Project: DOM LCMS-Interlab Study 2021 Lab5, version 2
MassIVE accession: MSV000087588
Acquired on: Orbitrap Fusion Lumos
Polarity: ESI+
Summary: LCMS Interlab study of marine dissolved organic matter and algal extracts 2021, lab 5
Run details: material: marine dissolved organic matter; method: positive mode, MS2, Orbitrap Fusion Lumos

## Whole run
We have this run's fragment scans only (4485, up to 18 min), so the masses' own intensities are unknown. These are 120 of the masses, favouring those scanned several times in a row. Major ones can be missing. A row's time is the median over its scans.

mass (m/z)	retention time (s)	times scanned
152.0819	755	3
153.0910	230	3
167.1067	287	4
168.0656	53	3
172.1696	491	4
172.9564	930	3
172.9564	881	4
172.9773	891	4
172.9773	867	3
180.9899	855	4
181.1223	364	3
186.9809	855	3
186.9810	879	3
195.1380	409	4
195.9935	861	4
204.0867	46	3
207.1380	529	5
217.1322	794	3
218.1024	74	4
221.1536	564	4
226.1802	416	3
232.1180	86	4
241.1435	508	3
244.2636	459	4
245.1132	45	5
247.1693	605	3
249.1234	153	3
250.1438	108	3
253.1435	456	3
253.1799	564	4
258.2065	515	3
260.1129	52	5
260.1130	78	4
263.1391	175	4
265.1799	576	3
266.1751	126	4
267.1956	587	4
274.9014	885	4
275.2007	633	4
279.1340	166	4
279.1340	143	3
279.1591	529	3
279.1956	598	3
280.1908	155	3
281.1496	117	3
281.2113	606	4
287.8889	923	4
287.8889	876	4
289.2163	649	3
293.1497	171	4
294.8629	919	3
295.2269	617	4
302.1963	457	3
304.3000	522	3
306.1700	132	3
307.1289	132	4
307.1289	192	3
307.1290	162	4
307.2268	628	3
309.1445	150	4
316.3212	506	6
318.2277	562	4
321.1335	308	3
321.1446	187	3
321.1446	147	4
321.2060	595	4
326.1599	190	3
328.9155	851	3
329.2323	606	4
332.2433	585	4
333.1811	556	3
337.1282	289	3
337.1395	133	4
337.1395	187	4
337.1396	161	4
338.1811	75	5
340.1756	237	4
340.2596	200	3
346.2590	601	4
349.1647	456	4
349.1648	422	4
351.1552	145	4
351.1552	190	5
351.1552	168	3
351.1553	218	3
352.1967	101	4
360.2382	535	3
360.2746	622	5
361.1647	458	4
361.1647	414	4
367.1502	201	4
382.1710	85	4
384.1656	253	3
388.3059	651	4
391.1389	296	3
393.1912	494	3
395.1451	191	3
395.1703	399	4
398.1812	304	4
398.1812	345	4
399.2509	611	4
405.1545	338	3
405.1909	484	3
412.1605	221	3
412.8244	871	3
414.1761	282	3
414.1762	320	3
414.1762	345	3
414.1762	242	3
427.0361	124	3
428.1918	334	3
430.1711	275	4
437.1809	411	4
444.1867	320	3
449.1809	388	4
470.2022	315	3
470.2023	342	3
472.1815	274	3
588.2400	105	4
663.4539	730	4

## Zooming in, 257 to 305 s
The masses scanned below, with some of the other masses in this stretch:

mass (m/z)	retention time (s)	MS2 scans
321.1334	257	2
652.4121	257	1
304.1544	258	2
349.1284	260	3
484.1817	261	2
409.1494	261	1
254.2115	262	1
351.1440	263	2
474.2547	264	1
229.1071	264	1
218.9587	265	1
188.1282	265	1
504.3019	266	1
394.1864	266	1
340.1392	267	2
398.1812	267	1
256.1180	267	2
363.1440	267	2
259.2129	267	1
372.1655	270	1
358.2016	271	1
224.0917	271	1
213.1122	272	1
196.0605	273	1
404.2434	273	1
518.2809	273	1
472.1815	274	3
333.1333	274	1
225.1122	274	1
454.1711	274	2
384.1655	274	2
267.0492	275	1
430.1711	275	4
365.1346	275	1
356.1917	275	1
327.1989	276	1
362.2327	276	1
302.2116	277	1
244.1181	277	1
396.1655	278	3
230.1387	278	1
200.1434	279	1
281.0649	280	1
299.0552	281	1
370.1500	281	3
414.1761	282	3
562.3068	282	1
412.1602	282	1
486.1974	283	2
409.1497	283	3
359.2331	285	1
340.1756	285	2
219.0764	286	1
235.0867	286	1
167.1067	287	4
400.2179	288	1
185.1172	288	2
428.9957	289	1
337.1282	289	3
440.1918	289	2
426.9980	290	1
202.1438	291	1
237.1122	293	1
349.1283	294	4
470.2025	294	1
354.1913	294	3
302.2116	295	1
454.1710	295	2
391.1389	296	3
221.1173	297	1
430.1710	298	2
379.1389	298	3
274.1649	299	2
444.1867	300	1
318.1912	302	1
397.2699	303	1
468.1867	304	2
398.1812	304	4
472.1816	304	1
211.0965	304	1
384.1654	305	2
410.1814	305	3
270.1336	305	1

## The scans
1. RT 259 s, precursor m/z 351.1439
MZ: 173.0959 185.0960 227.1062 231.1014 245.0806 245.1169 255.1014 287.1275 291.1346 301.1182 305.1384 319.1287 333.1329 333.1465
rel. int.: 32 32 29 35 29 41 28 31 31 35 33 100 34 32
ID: C18H23O7+; most likely C18H22O7 as [M+H]+. No structure assigned.
Peak formulas, by exact mass: 333.1329 = C18H21O6+; 305.1384 = C17H21O5+; 287.1275 = C17H19O4+; 255.1014 = C16H15O3+; 245.1169 = C15H17O3+; 245.0806 = C14H13O4+; 231.1014 = C14H15O3+; 227.1062 = C15H15O2+; 185.0960 = C13H13O+; 173.0959 = C12H13O+

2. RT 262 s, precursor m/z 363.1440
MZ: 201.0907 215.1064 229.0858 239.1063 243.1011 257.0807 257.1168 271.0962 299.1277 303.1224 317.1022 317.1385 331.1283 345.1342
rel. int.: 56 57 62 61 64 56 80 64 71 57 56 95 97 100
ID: C19H23O7+; most likely C19H22O7 as [M+H]+. No structure assigned.
Peak formulas, by exact mass: 317.1385 = C18H21O5+; 317.1022 = C17H17O6+; 303.1224 = C17H19O5+; 299.1277 = C18H19O4+; 271.0962 = C16H15O4+; 257.1168 = C16H17O3+; 257.0807 = C15H13O4+; 243.1011 = C15H15O3+; 239.1063 = C16H15O2+; 229.0858 = C14H13O3+; 215.1064 = C14H15O2+; 201.0907 = C13H13O2+

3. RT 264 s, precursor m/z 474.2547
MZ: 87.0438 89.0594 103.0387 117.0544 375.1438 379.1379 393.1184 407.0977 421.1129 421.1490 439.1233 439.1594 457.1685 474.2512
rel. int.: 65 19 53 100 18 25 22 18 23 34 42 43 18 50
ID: Tentatively COC(=O)COCCOCCOCCOCCOCCOCCOCCOCC(=O)O (C19H36O12, [M+NH4]+). Some main peaks are unassigned, so the spectrum may be mixed.

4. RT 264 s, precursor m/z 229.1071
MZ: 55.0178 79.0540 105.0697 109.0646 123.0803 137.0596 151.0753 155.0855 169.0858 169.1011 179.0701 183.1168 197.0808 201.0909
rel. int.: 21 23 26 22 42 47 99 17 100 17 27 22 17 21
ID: C11H17O5+; most likely C11H16O5 as [M+H]+. No structure assigned.
Peak formulas, by exact mass: 197.0808 = C10H13O4+; 179.0701 = C10H11O3+; 169.0858 = C9H13O3+; 151.0753 = C9H11O2+; 137.0596 = C8H9O2+; 123.0803 = C8H11O+; 109.0646 = C7H9O+; 105.0697 = C8H9+; 79.0540 = C6H7+; 55.0178 = C3H3O+

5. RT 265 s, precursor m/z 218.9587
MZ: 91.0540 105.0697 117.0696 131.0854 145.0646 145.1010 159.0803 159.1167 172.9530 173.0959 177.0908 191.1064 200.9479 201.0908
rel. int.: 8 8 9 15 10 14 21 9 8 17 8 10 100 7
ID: Neutral losses: H2O to 200.9479.

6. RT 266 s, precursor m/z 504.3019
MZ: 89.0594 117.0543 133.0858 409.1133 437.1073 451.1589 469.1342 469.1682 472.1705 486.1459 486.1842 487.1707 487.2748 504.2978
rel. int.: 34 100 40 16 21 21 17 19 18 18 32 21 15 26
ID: Tentative composition C21H46NO12+. This scan alone may not settle the call.

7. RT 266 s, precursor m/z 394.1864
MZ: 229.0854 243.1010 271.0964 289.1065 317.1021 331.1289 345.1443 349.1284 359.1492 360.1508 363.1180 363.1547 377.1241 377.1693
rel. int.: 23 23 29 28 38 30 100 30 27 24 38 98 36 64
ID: C20H28NO7+; most likely C20H24O7 as [M+NH4]+. No structure assigned.
Peak formulas, by exact mass: 359.1492 = C20H23O6+; 349.1284 = C18H21O7+; 317.1021 = C17H17O6+; 289.1065 = C16H17O5+; 243.1010 = C15H15O3+; 229.0854 = C14H13O3+

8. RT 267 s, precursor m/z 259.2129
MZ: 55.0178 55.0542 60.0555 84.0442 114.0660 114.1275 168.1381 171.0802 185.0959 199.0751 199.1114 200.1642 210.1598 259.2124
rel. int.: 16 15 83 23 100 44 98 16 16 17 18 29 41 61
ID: C12H27N4O2+; most likely C12H26N4O2 as [M+H]+. No structure assigned. Class: Carboxylic acids and derivatives.
Peak formulas, by exact mass: 259.2124 = C12H27N4O2+ precursor; 210.1598 = C11H20N3O+; 200.1642 = C11H22NO2+; 168.1381 = C10H18NO+; 114.1275 = C7H16N+; 114.0660 = C4H8N3O+; 84.0442 = C4H6NO+; 55.0542 = C4H7+; 55.0178 = C3H3O+

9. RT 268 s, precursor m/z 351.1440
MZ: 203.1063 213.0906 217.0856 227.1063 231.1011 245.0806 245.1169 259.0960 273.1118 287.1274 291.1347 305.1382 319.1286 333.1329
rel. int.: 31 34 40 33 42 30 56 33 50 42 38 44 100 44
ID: C18H23O7+; most likely C18H22O7 as [M+H]+. No structure assigned.
Peak formulas, by exact mass: 333.1329 = C18H21O6+; 305.1382 = C17H21O5+; 287.1274 = C17H19O4+; 273.1118 = C16H17O4+; 259.0960 = C15H15O4+; 245.1169 = C15H17O3+; 245.0806 = C14H13O4+; 231.1011 = C14H15O3+; 227.1063 = C15H15O2+; 217.0856 = C13H13O3+; 213.0906 = C14H13O2+; 203.1063 = C13H15O2+

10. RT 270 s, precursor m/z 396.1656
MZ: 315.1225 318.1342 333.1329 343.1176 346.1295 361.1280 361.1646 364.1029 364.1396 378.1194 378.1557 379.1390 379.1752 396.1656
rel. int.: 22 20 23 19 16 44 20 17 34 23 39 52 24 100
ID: Ion formula C19H26NO8+; adduct and structure open.

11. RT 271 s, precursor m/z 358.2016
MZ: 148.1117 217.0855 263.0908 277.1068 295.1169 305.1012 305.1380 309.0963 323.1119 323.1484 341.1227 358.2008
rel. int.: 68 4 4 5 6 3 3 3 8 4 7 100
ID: By mass alone: 148.1117 C10H14N+. Ranked ion formulas (unconfirmed): C21H28NO4+, score 0.40.

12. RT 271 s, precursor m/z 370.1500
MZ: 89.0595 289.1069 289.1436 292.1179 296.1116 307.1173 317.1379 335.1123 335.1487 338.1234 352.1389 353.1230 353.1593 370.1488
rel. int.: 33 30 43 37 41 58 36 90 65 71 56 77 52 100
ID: Ion formula C17H24NO8+; adduct and structure open. This scan alone may not settle the call.
Peak formulas, by exact mass: 370.1488 = C17H24NO8+ precursor; 353.1230 = C17H21O8+; 352.1389 = C17H22NO7+; 338.1234 = C16H20NO7+; 335.1123 = C17H19O7+; 307.1173 = C16H19O6+; 296.1116 = C14H18NO6+; 292.1179 = C15H18NO5+; 289.1069 = C16H17O5+; 89.0595 = C4H9O2+

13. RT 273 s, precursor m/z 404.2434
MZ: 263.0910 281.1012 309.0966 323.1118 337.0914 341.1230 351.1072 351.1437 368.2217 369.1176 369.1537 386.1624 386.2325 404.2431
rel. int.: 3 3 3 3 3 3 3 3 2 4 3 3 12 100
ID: C23H34NO5+; most likely C23H33NO5 as [M+H]+. No structure assigned.

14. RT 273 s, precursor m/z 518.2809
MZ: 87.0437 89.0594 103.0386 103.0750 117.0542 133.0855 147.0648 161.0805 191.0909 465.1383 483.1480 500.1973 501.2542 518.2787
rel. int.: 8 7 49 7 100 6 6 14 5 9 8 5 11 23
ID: Tentatively COC(=O)COCCOCCOCCOCCOCCOCCOCCOCCOCC(=O)O or a related isomer (C21H40O13, [M+NH4]+). Class: Carboxylic acids and derivatives.
Possible structures for C21H40O13 [M+NH4]+ (probability): COC(=O)COCCOCCOCCOCCOCCOCCOCCOCCOCC(=O)O: 35%; not listed: 65%
Peak formulas, by exact mass: 518.2787 = C21H44NO13+ precursor; 501.2542 = C21H41O13+; 191.0909 = C8H15O5+; 161.0805 = C7H13O4+; 147.0648 = C6H11O4+; 133.0855 = C6H13O3+; 117.0542 = C5H9O3+; 103.0750 = C5H11O2+; 103.0386 = C4H7O3+; 89.0594 = C4H9O2+; 87.0437 = C4H7O2+

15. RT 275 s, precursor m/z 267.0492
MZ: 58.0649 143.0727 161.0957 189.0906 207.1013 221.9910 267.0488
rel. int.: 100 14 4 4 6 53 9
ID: Tentatively 5-Bromo-DMT, CN(C)CCc1c[nH]c2ccc(Br)cc12 or a related isomer (C12H15BrN2, [M+H]+). Class: Indoles and derivatives.
Possible structures for C12H15BrN2 [M+H]+ (probability): 5-Bromo-DMT, CN(C)CCc1c[nH]c2ccc(Br)cc12: 35%; 2-(6-bromo-1H-indol-3-yl)-N,N-dimethylethanamine, CN(C)CCc1c[nH]c2cc(Br)ccc12: 5%; not listed: 60%
Peak formulas, by exact mass: 267.0488 = C12H16BrN2+ precursor; 221.9910 = C10H9BrN+; 143.0727 = C10H9N+•; 58.0649 = C3H8N+

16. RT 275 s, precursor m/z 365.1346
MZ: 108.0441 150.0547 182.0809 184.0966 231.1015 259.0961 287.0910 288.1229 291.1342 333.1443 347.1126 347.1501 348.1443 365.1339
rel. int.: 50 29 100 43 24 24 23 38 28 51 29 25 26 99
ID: Tentative composition C17H21N2O7+. The call may need more than this one scan.
Peak formulas, by exact mass: 365.1339 = C17H21N2O7+ precursor; 291.1342 = C15H19N2O4+; 288.1229 = C16H18NO4+; 287.0910 = C16H15O5+; 259.0961 = C15H15O4+; 231.1015 = C14H15O3+; 184.0966 = C9H14NO3+; 182.0809 = C9H12NO3+; 150.0547 = C8H8NO2+; 108.0441 = C6H6NO+

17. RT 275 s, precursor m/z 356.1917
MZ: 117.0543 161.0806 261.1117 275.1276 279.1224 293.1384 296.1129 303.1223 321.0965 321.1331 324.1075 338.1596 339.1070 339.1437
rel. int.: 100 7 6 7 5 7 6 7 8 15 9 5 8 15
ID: Tentatively COC(=O)COCCOCCOCCOCCOCC(=O)OC or a related isomer (C14H26O9, [M+NH4]+).
Possible structures for C14H26O9 [M+NH4]+ (probability): COC(=O)COCCOCCOCCOCCOCC(=O)OC: 22%; O=C(O)CCOCCOCCOCCOCCOCCC(=O)O: 9%; not listed: 69%
Peak formulas, by exact mass: 161.0806 = C7H13O4+; 117.0543 = C5H9O3+

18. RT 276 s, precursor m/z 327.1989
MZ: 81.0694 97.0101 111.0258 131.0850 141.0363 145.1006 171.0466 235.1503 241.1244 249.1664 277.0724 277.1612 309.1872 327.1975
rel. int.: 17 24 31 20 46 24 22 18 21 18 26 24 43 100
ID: Ion formula C18H31O3S+; adduct and structure open. This scan alone may not settle the call.
Peak formulas, by exact mass: 327.1975 = C18H31O3S+ precursor; 309.1872 = C18H29O2S+; 277.1612 = C17H25OS+; 249.1664 = C16H25S+; 241.1244 = C13H21O2S+; 235.1503 = C15H23S+; 171.0466 = C8H11O2S+; 145.1006 = C11H13+; 141.0363 = C7H9OS+; 131.0850 = C10H11+; 111.0258 = C6H7S+; 97.0101 = C5H5S+; 81.0694 = C6H9+

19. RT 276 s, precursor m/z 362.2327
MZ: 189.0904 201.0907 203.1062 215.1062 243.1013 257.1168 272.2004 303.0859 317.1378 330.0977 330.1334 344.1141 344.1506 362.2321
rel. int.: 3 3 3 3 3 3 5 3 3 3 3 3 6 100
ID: Tentative composition C21H32NO4+. This scan alone may not settle the call.

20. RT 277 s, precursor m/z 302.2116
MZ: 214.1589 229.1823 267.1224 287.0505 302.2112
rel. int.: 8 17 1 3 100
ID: Ranked ion formulas (unconfirmed): C19H28NO2+, score 0.71. Top candidate: [M+H]+ of C19H27NO2.

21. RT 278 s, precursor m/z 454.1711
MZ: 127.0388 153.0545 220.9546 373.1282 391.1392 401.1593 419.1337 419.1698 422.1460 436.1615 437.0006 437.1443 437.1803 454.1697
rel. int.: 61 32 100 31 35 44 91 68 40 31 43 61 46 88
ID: Ion formula C21H28NO10+; adduct and structure open.

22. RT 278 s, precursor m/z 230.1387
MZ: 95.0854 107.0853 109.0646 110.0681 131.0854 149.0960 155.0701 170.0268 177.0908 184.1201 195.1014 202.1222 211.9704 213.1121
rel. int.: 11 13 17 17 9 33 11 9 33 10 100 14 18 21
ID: C11H20NO4+; most likely C11H16O4 as [M+NH4]+. No structure assigned. This scan alone may not settle the call.
Peak formulas, by exact mass: 213.1121 = C11H17O4+; 195.1014 = C11H15O3+; 177.0908 = C11H13O2+; 155.0701 = C8H11O3+; 149.0960 = C10H13O+; 131.0854 = C10H11+; 109.0646 = C7H9O+; 107.0853 = C8H11+; 95.0854 = C7H11+

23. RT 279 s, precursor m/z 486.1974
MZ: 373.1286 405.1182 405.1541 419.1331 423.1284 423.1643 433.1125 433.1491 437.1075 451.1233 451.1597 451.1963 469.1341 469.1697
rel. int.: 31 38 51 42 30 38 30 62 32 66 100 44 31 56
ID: Neutral losses: NH3 to 469.1697, H2O + NH3 to 451.1597.

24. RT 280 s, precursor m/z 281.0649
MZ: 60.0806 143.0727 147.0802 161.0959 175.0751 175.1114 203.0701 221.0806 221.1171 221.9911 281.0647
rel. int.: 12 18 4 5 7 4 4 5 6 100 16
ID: C13H18BrN2+; most likely C13H18BrN2 as [M]+. No structure assigned.
Possible structures for C13H18BrN2 [M]+ (probability): 2-(5-bromo-1H-indol-3-yl)ethyl-trimethylazanium, C[N+](C)(C)CCc1c[nH]c2ccc(Br)cc12: 16%; C[N+](C)(C)CCc1c[nH]c2cc(Br)ccc12 (in silico): 5%; not listed: 79%
Peak formulas, by exact mass: 281.0647 = C13H18BrN2+ precursor; 221.9911 = C10H9BrN+; 143.0727 = C10H9N+•; 60.0806 = C3H10N+

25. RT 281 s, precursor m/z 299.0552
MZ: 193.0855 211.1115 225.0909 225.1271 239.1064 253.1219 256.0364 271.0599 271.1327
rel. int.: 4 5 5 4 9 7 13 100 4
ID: C16H11O6+; most likely C16H10O6 as [M+H]+. No structure assigned.
Peak formulas, by exact mass: 271.0599 = C15H11O5+; 256.0364 = C14H8O5+•

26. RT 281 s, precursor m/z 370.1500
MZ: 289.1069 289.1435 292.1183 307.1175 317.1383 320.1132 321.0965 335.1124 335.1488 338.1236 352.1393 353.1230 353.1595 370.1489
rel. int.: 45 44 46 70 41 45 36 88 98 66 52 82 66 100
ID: Ion formula C17H24NO8+; adduct and structure open.
Peak formulas, by exact mass: 370.1489 = C17H24NO8+ precursor; 353.1230 = C17H21O8+; 352.1393 = C17H22NO7+; 338.1236 = C16H20NO7+; 335.1124 = C17H19O7+; 321.0965 = C16H17O7+; 320.1132 = C16H18NO6+; 307.1175 = C16H19O6+; 292.1183 = C15H18NO5+; 289.1069 = C16H17O5+

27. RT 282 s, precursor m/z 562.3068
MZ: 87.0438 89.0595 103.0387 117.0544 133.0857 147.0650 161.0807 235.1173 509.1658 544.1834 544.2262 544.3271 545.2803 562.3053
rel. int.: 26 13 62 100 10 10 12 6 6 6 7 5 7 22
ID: Tentatively COC(=O)COCCOCCOCCOCCOCCOCCOCCOCCOCCOCC(=O)O (C23H44O14, [M+NH4]+). Class: Carboxylic acids and derivatives.
Possible structures for C23H44O14 [M+NH4]+ (probability): COC(=O)COCCOCCOCCOCCOCCOCCOCCOCCOCCOCC(=O)O: 60%; not listed: 40%
Peak formulas, by exact mass: 562.3053 = C23H48NO14+ precursor; 545.2803 = C23H45O14+; 235.1173 = C10H19O6+; 161.0807 = C7H13O4+; 147.0650 = C6H11O4+; 133.0857 = C6H13O3+; 117.0544 = C5H9O3+; 103.0387 = C4H7O3+; 89.0595 = C4H9O2+; 87.0438 = C4H7O2+

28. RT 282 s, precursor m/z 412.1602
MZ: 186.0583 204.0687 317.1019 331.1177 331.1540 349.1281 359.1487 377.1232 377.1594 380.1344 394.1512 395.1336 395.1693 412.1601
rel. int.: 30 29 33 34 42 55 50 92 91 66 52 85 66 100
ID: Tentative composition C19H26NO9+.
Peak formulas, by exact mass: 412.1601 = C19H26NO9+ precursor; 395.1336 = C19H23O9+; 380.1344 = C18H22NO8+; 377.1232 = C19H21O8+; 349.1281 = C18H21O7+; 331.1177 = C18H19O6+; 317.1019 = C17H17O6+

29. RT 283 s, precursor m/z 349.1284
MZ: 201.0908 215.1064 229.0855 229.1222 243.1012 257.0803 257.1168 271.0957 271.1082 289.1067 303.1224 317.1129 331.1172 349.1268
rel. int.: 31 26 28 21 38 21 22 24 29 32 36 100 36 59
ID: Ion formula C18H21O7+; adduct and structure open. Possibly formed in the source.
Peak formulas, by exact mass: 349.1268 = C18H21O7+ precursor; 331.1172 = C18H19O6+; 303.1224 = C17H19O5+; 289.1067 = C16H17O5+; 271.0957 = C16H15O4+; 257.1168 = C16H17O3+; 257.0803 = C15H13O4+; 243.1012 = C15H15O3+; 229.1222 = C15H17O2+; 229.0855 = C14H13O3+; 215.1064 = C14H15O2+; 201.0908 = C13H13O2+

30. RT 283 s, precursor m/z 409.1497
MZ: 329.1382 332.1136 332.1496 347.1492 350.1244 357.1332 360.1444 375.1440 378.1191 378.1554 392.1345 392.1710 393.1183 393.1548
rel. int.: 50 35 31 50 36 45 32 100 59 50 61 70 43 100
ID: C20H25O9+; most likely C20H24O9 as [M+H]+. No structure assigned.

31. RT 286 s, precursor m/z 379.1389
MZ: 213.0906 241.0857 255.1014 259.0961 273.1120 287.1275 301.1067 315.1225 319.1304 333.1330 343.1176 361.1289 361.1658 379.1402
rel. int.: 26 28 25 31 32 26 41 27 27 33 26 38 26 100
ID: C19H23O8+; most likely C19H22O8 as [M+H]+. No structure assigned.
Peak formulas, by exact mass: 379.1402 = C19H23O8+ precursor; 343.1176 = C19H19O6+; 333.1330 = C18H21O6+; 315.1225 = C18H19O5+; 301.1067 = C17H17O5+; 287.1275 = C17H19O4+; 273.1120 = C16H17O4+; 259.0961 = C15H15O4+; 255.1014 = C16H15O3+; 241.0857 = C15H13O3+; 213.0906 = C14H13O2+

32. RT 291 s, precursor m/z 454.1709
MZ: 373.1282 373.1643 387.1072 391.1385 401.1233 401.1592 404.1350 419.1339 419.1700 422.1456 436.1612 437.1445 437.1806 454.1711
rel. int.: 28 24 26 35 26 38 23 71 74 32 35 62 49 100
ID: Ion formula C21H28NO10+; adduct and structure open.

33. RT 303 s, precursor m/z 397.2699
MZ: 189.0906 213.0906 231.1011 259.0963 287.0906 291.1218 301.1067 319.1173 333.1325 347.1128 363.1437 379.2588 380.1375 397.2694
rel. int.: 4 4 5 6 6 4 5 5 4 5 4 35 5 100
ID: Neutral losses: H2O to 379.2588. Ranked ion formulas (unconfirmed): C21H37N2O5+, score 0.76. Top candidate: [M+H]+ of C21H36N2O5. Under C21H37N2O5+: fragment formulas: 379.2588 C21H35N2O4+, 213.0906 C14H13O2+, 189.0906 C12H13O2+.

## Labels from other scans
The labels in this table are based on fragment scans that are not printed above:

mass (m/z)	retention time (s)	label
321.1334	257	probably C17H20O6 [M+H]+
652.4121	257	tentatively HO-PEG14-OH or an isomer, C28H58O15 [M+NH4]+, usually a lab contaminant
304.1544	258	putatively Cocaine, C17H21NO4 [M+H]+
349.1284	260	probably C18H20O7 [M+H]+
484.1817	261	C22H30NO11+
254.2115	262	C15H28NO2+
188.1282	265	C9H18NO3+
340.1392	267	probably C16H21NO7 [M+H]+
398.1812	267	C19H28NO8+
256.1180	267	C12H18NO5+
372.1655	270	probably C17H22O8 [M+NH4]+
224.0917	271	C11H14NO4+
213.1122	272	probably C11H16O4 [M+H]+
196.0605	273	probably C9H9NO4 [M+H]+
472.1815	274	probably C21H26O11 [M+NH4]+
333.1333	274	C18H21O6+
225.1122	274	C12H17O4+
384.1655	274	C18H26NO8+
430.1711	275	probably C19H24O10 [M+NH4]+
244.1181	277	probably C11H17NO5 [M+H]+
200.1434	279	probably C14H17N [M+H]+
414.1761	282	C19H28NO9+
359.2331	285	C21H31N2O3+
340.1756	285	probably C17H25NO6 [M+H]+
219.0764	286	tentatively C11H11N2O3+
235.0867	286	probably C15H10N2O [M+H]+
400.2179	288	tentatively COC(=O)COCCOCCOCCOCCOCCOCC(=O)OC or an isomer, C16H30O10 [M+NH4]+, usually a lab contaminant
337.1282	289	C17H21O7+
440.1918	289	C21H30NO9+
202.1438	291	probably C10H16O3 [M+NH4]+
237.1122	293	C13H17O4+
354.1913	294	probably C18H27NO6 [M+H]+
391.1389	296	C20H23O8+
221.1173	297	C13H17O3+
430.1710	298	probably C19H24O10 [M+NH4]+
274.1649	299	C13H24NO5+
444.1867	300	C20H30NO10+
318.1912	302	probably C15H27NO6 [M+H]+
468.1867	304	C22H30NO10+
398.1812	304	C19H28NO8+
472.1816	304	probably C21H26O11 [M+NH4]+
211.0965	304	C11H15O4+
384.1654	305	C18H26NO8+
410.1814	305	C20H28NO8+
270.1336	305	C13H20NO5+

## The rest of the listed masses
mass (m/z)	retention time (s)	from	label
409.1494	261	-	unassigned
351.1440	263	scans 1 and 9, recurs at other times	probably C18H22O7 [M+H]+ (perhaps background, or a peak's tail)
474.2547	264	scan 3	tentatively COC(=O)COCCOCCOCCOCCOCCOCCOCCOCC(=O)O, C19H36O12 [M+NH4]+ (the spectrum may be mixed), usually a lab contaminant
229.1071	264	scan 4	probably C11H16O5 [M+H]+
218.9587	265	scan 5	unassigned
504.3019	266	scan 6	tentatively C21H46NO12+, in a PEG-type series, so probably a contaminant
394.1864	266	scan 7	probably C20H24O7 [M+NH4]+
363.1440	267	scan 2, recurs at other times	probably C19H22O7 [M+H]+ (perhaps background, or a peak's tail)
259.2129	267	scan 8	probably C12H26N4O2 [M+H]+
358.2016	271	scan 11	unassigned
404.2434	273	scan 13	probably C23H33NO5 [M+H]+
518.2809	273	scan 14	tentatively COC(=O)COCCOCCOCCOCCOCCOCCOCCOCCOCC(=O)O or an isomer, C21H40O13 [M+NH4]+, usually a lab contaminant
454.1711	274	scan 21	probably C21H28NO10+
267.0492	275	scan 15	tentatively 5-Bromo-DMT or an isomer, C12H15BrN2 [M+H]+
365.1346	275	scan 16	tentatively C17H21N2O7+
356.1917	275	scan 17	tentatively COC(=O)COCCOCCOCCOCCOCC(=O)OC or an isomer, C14H26O9 [M+NH4]+, usually a lab contaminant
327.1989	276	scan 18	probably C18H31O3S+
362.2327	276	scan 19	tentatively C21H32NO4+
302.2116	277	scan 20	unassigned
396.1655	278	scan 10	probably C19H26NO8+
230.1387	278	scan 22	probably C11H16O4 [M+NH4]+
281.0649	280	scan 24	probably C13H18BrN2 [M]+
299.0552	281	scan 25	probably C16H10O6 [M+H]+
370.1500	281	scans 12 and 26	probably C17H24NO8+
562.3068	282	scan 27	tentatively COC(=O)COCCOCCOCCOCCOCCOCCOCCOCCOCCOCC(=O)O, C23H44O14 [M+NH4]+, usually a lab contaminant
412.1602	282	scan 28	tentatively C19H26NO9+
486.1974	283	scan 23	unassigned
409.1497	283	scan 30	probably C20H24O9 [M+H]+
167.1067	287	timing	probably [M+H-H2O]+ of the molecule that gives 202.1438 (C10H16O3)
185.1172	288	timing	probably [M+H]+ of the molecule that gives 202.1438 (C10H16O3)
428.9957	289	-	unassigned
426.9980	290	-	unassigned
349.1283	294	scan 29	C18H21O7+
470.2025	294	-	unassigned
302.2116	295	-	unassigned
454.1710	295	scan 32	probably C21H28NO10+
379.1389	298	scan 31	probably C19H22O8 [M+H]+
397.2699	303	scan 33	unassigned

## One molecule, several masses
- At 291 s, 3 masses probably come from one molecule, C10H16O3: 202.1438 [M+NH4]+, 185.1172 [M+H]+ and 167.1067 [M+H-H2O]+.